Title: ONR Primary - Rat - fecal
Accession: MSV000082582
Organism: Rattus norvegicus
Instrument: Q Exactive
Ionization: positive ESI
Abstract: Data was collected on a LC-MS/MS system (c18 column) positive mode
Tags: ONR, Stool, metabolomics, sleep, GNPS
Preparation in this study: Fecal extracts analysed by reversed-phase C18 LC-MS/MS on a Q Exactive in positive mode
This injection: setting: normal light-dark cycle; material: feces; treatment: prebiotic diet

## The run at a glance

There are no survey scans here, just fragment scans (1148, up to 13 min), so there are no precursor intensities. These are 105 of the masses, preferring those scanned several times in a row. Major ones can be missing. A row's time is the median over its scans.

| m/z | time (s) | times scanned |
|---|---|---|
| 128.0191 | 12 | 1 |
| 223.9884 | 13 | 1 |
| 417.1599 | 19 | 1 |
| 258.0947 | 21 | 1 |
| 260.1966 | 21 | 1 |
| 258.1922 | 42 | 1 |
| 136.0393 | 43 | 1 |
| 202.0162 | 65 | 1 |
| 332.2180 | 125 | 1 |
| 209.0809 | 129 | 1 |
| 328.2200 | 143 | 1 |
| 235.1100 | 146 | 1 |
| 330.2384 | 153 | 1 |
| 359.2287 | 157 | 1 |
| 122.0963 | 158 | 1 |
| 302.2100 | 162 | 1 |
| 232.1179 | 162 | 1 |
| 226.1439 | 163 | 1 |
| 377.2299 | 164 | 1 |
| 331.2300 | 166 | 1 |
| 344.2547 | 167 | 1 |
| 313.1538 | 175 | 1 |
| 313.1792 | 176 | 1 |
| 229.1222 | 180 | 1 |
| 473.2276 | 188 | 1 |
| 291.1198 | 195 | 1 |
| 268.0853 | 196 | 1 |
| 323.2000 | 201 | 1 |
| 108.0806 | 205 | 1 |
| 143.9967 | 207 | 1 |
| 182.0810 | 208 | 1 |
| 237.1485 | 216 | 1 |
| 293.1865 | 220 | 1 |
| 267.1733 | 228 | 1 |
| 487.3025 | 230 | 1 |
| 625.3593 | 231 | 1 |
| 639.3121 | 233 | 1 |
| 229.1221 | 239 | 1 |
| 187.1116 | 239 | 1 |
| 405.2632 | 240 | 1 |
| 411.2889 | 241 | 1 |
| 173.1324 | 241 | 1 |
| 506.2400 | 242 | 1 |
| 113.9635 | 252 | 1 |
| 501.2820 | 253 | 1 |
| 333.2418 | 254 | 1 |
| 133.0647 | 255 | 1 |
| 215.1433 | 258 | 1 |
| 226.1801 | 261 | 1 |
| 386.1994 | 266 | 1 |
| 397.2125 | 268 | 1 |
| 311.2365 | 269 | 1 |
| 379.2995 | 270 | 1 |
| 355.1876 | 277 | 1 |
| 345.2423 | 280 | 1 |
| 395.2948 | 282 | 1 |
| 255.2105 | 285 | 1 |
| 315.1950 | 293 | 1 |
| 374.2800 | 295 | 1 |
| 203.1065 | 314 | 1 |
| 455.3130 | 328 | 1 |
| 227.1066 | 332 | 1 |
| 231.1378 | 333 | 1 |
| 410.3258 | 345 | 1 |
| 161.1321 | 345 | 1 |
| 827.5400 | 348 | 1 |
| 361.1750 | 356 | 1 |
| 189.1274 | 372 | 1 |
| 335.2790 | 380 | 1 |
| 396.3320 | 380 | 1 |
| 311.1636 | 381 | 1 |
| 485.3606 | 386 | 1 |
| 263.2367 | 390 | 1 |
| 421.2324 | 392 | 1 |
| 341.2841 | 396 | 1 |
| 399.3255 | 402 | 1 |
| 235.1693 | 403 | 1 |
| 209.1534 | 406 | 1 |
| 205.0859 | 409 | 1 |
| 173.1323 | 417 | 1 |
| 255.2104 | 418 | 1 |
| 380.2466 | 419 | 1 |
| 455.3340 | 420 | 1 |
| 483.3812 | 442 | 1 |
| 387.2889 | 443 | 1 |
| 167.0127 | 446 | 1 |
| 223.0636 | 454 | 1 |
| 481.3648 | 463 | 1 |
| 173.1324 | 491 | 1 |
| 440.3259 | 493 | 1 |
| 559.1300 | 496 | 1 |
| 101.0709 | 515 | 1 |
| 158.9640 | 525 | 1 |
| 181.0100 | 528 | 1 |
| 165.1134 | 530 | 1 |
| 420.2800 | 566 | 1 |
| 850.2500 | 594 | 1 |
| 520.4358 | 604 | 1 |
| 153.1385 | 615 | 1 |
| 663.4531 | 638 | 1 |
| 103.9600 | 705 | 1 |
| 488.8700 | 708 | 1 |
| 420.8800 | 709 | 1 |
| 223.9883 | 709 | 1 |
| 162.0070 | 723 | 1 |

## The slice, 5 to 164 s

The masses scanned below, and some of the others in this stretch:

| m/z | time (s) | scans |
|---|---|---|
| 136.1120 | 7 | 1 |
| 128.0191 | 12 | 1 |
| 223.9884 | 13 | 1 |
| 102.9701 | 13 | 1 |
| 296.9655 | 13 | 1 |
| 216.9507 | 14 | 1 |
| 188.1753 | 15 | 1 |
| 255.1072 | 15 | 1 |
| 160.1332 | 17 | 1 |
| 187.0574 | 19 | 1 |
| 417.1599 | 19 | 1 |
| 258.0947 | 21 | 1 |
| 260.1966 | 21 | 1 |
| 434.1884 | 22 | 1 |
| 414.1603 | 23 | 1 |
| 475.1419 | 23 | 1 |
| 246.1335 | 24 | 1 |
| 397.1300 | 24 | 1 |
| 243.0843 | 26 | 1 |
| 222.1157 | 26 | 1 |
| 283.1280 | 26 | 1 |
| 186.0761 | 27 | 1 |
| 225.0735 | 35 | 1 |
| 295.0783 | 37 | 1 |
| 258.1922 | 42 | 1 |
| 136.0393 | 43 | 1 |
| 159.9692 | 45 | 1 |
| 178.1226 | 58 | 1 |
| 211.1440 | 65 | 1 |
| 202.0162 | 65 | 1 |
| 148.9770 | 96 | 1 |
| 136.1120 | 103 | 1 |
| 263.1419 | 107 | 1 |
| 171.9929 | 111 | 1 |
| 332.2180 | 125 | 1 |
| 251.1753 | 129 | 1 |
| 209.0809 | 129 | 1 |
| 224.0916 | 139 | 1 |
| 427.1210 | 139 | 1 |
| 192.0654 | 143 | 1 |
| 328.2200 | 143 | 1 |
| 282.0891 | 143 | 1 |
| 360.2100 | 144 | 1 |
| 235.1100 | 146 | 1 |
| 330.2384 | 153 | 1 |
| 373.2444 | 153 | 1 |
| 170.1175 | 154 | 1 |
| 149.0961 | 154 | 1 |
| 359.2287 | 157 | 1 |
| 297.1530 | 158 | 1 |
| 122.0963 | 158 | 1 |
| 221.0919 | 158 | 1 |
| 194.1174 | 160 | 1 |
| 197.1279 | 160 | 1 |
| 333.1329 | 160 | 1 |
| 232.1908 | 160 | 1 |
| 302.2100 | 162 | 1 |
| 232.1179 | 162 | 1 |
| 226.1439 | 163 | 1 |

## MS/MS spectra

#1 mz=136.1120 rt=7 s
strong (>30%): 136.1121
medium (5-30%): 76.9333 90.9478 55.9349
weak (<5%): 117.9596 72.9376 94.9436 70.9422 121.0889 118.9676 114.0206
Ion formula probably C9H14N+.

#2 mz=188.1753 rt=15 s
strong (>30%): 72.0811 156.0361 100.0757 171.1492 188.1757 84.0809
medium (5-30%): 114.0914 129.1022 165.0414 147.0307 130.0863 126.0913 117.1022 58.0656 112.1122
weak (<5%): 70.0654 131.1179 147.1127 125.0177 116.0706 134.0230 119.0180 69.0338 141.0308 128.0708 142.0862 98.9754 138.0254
[M+H]+ of C9H21N3O; best candidate, uncertain: N1-Acetylspermidine, CC(=O)NCCCNCCCCN. Class: Carboximidic acids and derivatives.
Peaks: m/z 58.0656 C3H8N+; m/z 70.0654 C4H8N+; m/z 72.0811 C4H10N+; m/z 84.0809 C5H10N+; m/z 100.0757 C5H10NO+ (C4H12N2 lost); m/z 112.1122 C7H14N+ (C2H8N2O lost); m/z 114.0914 C6H12NO+ (C3H10N2 lost); m/z 117.1022 C5H13N2O+ (C4H9N lost); m/z 129.1022 C6H13N2O+ (C3H9N lost); m/z 131.1179 C6H15N2O+ (C3H7N lost); m/z 171.1492 C9H19N2O+ (NH3 lost); m/z 188.1757 C9H22N3O+ (precursor)
Ranked candidates for C9H21N3O [M+H]+: N1-Acetylspermidine, CC(=O)NCCCNCCCCN: 0.59; N8-Acetylspermidine, CC(=O)NCCCCNCCCN: 0.05; none of these: 0.36

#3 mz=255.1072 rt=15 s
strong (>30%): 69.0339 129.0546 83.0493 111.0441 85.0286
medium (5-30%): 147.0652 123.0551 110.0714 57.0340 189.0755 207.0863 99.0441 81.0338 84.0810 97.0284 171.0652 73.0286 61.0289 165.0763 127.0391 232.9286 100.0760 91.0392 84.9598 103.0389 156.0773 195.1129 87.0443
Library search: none. No formula scored well. Fragments with one fitting formula: 110.0714 C5H8N3+, 103.0389 C4H7O3+, 100.0760 C5H10NO+, 91.0392 C3H7O3+, 87.0443 C4H7O2+, 84.0810 C5H10N+, 81.0338 C5H5O+, 73.0286 C3H5O2+, 69.0339 C4H5O+, 61.0289 C2H5O2+, 57.0340 C3H5O+. Commonly read as 110.0714 (histidine immonium), 84.0810 (lysine or pipecolate immonium), though other structures fit.

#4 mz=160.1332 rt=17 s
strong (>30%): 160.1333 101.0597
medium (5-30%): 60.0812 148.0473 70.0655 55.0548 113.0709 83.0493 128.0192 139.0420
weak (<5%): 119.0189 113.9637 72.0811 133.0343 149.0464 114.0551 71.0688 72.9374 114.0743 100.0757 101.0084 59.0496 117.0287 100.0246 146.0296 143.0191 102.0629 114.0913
The ion is C8H18NO2+. This scan alone may not settle the call.
Peaks: m/z 55.0548 C4H7+; m/z 60.0812 C3H10N+; m/z 70.0655 C4H8N+ (C4H10O2 lost); m/z 72.0811 C4H10N+ (C4H8O2 lost); m/z 83.0493 C5H7O+; m/z 101.0597 C5H9O2+ (C3H9N lost); m/z 160.1333 C8H18NO2+ (precursor)

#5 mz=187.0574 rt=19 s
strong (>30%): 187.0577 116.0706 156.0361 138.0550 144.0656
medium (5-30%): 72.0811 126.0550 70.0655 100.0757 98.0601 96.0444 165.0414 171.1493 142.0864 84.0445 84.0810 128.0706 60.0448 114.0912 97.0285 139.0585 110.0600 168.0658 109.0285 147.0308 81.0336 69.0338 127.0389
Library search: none. No formula scored well. Fragments with one fitting formula: 96.0444 C5H6NO+, 84.0445 C4H6NO+. Commonly read as 84.0445 (glutamate or glutamine fragment), though other structures fit.

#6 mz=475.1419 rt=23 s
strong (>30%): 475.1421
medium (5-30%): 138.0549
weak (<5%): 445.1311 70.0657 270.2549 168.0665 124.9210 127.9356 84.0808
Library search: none. Formula candidates: C26H24N2O5P+ 0.08. Neutral losses: CH2O to 445.1311. Fragments with one fitting formula: 84.0808 C5H10N+, 70.0657 C4H8N+. Commonly read as 70.0657 (proline immonium), though other structures fit.

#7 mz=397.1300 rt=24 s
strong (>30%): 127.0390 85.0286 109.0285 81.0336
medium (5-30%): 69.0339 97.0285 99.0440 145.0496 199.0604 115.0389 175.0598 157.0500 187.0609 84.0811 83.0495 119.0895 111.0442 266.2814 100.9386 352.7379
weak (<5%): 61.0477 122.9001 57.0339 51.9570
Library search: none. Formula candidates: C19H25O7S+ 0.15; C13H26NaO12+ 0.09. Fragments with one fitting formula: 127.0390 C6H7O3+, 115.0389 C5H7O3+, 111.0442 C6H7O2+, 109.0285 C6H5O2+, 99.0440 C5H7O2+, 97.0285 C5H5O2+, 85.0286 C4H5O2+, 84.0811 C5H10N+, 83.0495 C5H7O+, 81.0336 C5H5O+, 69.0339 C4H5O+.

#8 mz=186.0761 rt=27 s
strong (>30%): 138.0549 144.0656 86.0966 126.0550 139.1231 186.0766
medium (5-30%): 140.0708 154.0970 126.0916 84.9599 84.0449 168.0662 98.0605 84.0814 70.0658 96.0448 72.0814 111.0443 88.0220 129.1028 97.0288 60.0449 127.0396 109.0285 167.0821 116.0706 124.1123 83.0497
[M+H-2H2O]+ of C8H15NO6; best candidate, uncertain: N-acetylglucosamine, CC(=O)NC1C(O)OC(CO)C(O)C1O.
Peaks: m/z 60.0449 C2H6NO+; m/z 70.0658 C4H8N+; m/z 72.0814 C4H10N+; m/z 83.0497 C5H7O+; m/z 84.0449 C4H6NO+; m/z 84.0814 C5H10N+; m/z 86.0966 C5H12N+ (C3O4 lost); m/z 96.0448 C5H6NO+ (C3H6O3 lost); m/z 97.0288 C5H5O2+ (C3H7NO2 lost); m/z 98.0605 C5H8NO+ (C3H4O3 lost); m/z 109.0285 C6H5O2+ (C2H7NO2 lost); m/z 111.0443 C6H7O2+ (C2H5NO2 lost); m/z 116.0706 C5H10NO2+ (C3H2O2 lost); m/z 126.0550 C6H8NO2+ (C2H4O2 lost); m/z 127.0396 C6H7O3+ (C2H5NO lost); m/z 138.0549 C7H8NO2+ (CH4O2 lost); m/z 140.0708 C7H10NO2+ (CH2O2 lost); m/z 144.0656 C6H10NO3+ (C2H2O lost); m/z 168.0662 C8H10NO3+ (H2O lost); m/z 186.0766 C8H12NO4+ (precursor)
Ranked candidates: N-acetylglucosamine, CC(=O)NC1C(O)OC(CO)C(O)C1O as [M+H-2H2O]+: 0.58; CC(=O)NC1C2OCC(O2)C(O)C1O as [M+H-H2O]+: 0.06; N-Acetyl-D-Mannosamine, CC(=O)NC(C=O)C(O)C(O)C(O)CO as [M+H-2H2O]+: 0.04; CC(=O)NC1=CC(O)C(CO)OC1O as [M+H-H2O]+: 0.04; none of these: 0.28

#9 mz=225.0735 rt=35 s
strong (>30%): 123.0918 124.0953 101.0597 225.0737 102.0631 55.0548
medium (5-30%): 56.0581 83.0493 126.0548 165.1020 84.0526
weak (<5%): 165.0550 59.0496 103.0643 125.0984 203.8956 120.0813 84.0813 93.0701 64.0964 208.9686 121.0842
The ion is C9H14NaO5+. This ion alone may not settle the call.

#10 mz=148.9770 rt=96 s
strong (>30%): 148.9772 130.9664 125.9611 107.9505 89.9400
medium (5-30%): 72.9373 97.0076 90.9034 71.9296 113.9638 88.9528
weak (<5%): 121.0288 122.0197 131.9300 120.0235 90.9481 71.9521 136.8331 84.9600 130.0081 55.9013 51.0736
Likely inorganic or metal-containing ion.

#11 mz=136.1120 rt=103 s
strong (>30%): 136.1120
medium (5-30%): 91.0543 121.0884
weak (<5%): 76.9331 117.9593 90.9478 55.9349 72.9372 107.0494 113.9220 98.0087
The ion is C9H14N+.

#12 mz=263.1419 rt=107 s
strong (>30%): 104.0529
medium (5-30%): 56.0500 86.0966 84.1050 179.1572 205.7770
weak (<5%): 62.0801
Ion C11H23N2O3S+, likely [M+H]+ of C11H22N2O3S; structure open. Class: Carboxylic acids and derivatives.
Peaks: m/z 56.0500 C3H6N+; m/z 86.0966 C5H12N+; m/z 104.0529 C4H10NS+

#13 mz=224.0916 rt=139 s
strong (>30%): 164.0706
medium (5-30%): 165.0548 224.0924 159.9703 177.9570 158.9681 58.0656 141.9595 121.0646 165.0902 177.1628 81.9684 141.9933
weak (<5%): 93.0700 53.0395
The ion is C11H14NO4+. This scan alone may not settle the call.
Peaks: m/z 53.0395 C4H5+; m/z 58.0656 C3H8N+; m/z 93.0700 C7H9+; m/z 121.0646 C8H9O+; m/z 164.0706 C9H10NO2+ (C2H4O2 lost); m/z 165.0548 C9H9O3+ (C2H5NO lost); m/z 165.0902 C10H13O2+ (CHNO2 lost); m/z 224.0924 C11H14NO4+ (precursor)

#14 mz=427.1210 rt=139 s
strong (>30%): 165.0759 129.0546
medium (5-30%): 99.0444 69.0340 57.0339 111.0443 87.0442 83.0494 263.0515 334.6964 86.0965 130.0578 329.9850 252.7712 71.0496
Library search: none. Formula candidates: C17H24NaO11+ 0.62; C23H23O6S+ 0.25. If right, neutral C17H24O11, [M+Na]+. Assuming C17H24NaO11+: fragments: 263.0515 C11H12NaO6+, 165.0759 C6H13O5+, 129.0546 C6H9O3+, 111.0443 C6H7O2+, 99.0444 C5H7O2+, 87.0442 C4H7O2+, 83.0494 C5H7O+, 71.0496 C4H7O+, 69.0340 C4H5O+, 57.0339 C3H5O+.

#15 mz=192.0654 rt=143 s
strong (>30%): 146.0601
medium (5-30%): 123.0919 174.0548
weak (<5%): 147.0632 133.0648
Likely (2-oxo-2,3-dihydro-1H-indol-3-yl)acetic acid, O=C(O)CC1C(O)=Nc2ccccc21 (C10H9NO3, [M+H]+). Class: Indoles and derivatives.
Peaks: m/z 146.0601 C9H8NO+ (CH2O2 lost); m/z 174.0548 C10H8NO2+ (H2O lost)
Ranked candidates for C10H9NO3 [M+H]+: (2-oxo-2,3-dihydro-1H-indol-3-yl)acetic acid, O=C(O)CC1C(O)=Nc2ccccc21: 0.76; 4-hydroxy-1,2-dihydroquinoline-2-carboxylic acid, O=C(O)C1C=C(O)c2ccccc2N1: 0.03; none of these: 0.21

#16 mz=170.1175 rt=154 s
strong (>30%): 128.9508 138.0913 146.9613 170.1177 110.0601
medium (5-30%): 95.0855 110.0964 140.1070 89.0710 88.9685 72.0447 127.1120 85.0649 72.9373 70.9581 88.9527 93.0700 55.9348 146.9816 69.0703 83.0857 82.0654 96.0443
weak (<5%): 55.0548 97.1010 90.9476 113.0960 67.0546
Ion C9H16NO2+, likely [M+H]+ of C9H15NO2; structure open.
Peaks: m/z 55.0548 C4H7+; m/z 69.0703 C5H9+; m/z 72.0447 C3H6NO+ (C6H10O lost); m/z 82.0654 C5H8N+ (C4H8O2 lost); m/z 83.0857 C6H11+ (C3H5NO2 lost); m/z 85.0649 C5H9O+ (C4H7NO lost); m/z 93.0700 C7H9+ (C2H7NO2 lost); m/z 95.0855 C7H11+ (C2H5NO2 lost); m/z 96.0443 C5H6NO+ (C4H10O lost); m/z 110.0601 C6H8NO+ (C3H8O lost); m/z 110.0964 C7H12N+ (C2H4O2 lost); m/z 127.1120 C8H15O+ (HNCO lost); m/z 138.0913 C8H12NO+ (CH4O lost); m/z 140.1070 C8H14NO+ (CH2O lost); m/z 170.1177 C9H16NO2+ (precursor)

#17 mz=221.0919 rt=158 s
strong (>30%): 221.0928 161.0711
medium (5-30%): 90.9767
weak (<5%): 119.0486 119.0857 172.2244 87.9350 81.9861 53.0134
Ion formula probably C11H13N2O3+.
Peaks: m/z 53.0134 C2HN2+; m/z 119.0486 C8H7O+; m/z 119.0857 C9H11+; m/z 161.0711 C9H9N2O+ (C2H4O2 lost); m/z 221.0928 C11H13N2O3+ (precursor)

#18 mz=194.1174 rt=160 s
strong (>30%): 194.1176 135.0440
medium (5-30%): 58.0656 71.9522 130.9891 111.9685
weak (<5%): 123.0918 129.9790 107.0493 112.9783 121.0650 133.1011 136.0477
[M]+ of C11H16NO2; a weak lead is (4-carboxyphenyl)methyl-trimethylazanium, C[N+](C)(C)Cc1ccc(C(=O)O)cc1 or something close to it.
Peaks: m/z 58.0656 C3H8N+; m/z 107.0493 C7H7O+ (C4H9NO lost); m/z 135.0440 C8H7O2+ (C3H9N lost); m/z 194.1176 C11H16NO2+ (precursor)
Ranked candidates for C11H16NO2 [M]+: (4-carboxyphenyl)methyl-trimethylazanium, C[N+](C)(C)Cc1ccc(C(=O)O)cc1: 0.30; (3-carboxyphenyl)methyl-trimethylazanium, C[N+](C)(C)Cc1cccc(C(=O)O)c1: 0.03; none of these: 0.67

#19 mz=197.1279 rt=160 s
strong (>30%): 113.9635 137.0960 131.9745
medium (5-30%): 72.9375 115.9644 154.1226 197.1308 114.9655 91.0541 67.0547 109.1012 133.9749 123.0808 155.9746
The ion is C10H17N2O2+. Some main peaks are unassigned, so the spectrum may be mixed.

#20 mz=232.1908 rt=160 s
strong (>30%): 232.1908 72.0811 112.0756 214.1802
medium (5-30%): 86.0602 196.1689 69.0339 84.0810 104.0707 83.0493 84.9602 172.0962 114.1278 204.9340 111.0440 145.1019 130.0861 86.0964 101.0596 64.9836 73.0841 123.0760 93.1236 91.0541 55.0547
The ion is C12H26NO3+.
Peaks: m/z 55.0547 C4H7+; m/z 69.0339 C4H5O+; m/z 72.0811 C4H10N+; m/z 83.0493 C5H7O+; m/z 84.0810 C5H10N+; m/z 86.0602 C4H8NO+; m/z 86.0964 C5H12N+; m/z 91.0541 C7H7+; m/z 101.0596 C5H9O2+; m/z 104.0707 C4H10NO2+; m/z 111.0440 C6H7O2+; m/z 112.0756 C6H10NO+; m/z 114.1278 C7H16N+; m/z 130.0861 C6H12NO2+; m/z 196.1689 C12H22NO+ (2 H2O lost); m/z 214.1802 C12H24NO2+ (H2O lost); m/z 232.1908 C12H26NO3+ (precursor)

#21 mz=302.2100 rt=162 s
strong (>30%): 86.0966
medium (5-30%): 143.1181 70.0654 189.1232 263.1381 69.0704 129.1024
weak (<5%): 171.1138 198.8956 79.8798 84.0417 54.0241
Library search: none. Formula candidates: C19H28NO2+ 0.25. Fragments with one fitting formula: 86.0966 C5H12N+, 70.0654 C4H8N+, 69.0704 C5H9+. Commonly read as 86.0966 (leucine or isoleucine immonium), though other structures fit.

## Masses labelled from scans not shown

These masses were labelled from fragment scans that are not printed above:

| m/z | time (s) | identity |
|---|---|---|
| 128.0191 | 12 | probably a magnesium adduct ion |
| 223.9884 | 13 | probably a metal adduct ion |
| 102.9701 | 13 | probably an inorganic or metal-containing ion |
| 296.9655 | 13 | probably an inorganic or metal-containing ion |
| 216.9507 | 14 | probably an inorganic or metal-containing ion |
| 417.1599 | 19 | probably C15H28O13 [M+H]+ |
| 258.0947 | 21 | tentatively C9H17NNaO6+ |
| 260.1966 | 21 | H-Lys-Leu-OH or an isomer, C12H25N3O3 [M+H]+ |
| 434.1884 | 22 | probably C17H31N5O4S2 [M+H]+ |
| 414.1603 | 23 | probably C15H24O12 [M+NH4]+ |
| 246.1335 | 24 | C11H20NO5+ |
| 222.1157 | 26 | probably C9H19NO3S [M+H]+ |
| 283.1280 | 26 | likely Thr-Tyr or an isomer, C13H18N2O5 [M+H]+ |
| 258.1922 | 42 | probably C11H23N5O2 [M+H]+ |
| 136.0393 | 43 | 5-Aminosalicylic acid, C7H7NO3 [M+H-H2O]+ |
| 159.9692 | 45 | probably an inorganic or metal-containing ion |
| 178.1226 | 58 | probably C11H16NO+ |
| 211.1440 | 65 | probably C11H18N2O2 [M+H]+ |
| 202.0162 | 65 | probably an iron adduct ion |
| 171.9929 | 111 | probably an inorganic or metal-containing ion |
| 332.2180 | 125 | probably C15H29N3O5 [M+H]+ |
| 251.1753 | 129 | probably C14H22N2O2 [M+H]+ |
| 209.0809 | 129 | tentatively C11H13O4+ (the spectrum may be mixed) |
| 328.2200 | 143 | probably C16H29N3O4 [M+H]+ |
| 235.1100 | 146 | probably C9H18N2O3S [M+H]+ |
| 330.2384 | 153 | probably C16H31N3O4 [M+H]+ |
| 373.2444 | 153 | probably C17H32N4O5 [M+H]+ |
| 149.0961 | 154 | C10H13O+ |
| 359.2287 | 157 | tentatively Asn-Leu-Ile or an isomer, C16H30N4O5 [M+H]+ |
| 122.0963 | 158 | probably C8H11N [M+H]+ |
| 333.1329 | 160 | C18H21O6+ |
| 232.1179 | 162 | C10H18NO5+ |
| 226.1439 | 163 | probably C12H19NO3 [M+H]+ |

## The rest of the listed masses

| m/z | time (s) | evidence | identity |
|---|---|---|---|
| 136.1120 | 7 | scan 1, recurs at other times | tentatively C9H14N+ (perhaps background, or a peak's tail) |
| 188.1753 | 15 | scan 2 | tentatively N1-Acetylspermidine, C9H21N3O [M+H]+ |
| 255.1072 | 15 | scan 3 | not assigned |
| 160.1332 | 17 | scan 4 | probably C8H18NO2+ |
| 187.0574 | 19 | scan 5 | not assigned |
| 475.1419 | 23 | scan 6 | not assigned |
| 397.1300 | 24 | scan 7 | not assigned |
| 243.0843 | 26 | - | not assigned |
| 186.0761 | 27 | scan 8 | tentatively N-acetylglucosamine, C8H15NO6 [M+H-2H2O]+ |
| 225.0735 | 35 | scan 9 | probably C9H14NaO5+ |
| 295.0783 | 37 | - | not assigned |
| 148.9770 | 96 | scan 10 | probably an inorganic or metal-containing ion |
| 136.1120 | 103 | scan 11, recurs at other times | probably C9H14N+ (perhaps background, or a peak's tail) |
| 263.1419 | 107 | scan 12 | probably C11H22N2O3S [M+H]+ |
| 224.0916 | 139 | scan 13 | probably C11H14NO4+ |
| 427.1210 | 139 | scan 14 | not assigned |
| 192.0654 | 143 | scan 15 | likely (2-oxo-2,3-dihydro-1H-indol-3-yl)acetic acid, C10H9NO3 [M+H]+ |
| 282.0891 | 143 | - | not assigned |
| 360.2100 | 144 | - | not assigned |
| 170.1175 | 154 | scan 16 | probably C9H15NO2 [M+H]+ |
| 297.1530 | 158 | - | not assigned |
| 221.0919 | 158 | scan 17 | tentatively C11H13N2O3+ |
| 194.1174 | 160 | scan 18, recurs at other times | tentatively (4-carboxyphenyl)methyl-trimethylazanium or an isomer, C11H16NO2 [M]+, usually a lab contaminant (perhaps background, or a peak's tail) |
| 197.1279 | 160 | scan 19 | probably C10H17N2O2+ (the spectrum may be mixed) |
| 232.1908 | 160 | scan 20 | C12H26NO3+ |
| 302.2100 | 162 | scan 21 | not assigned |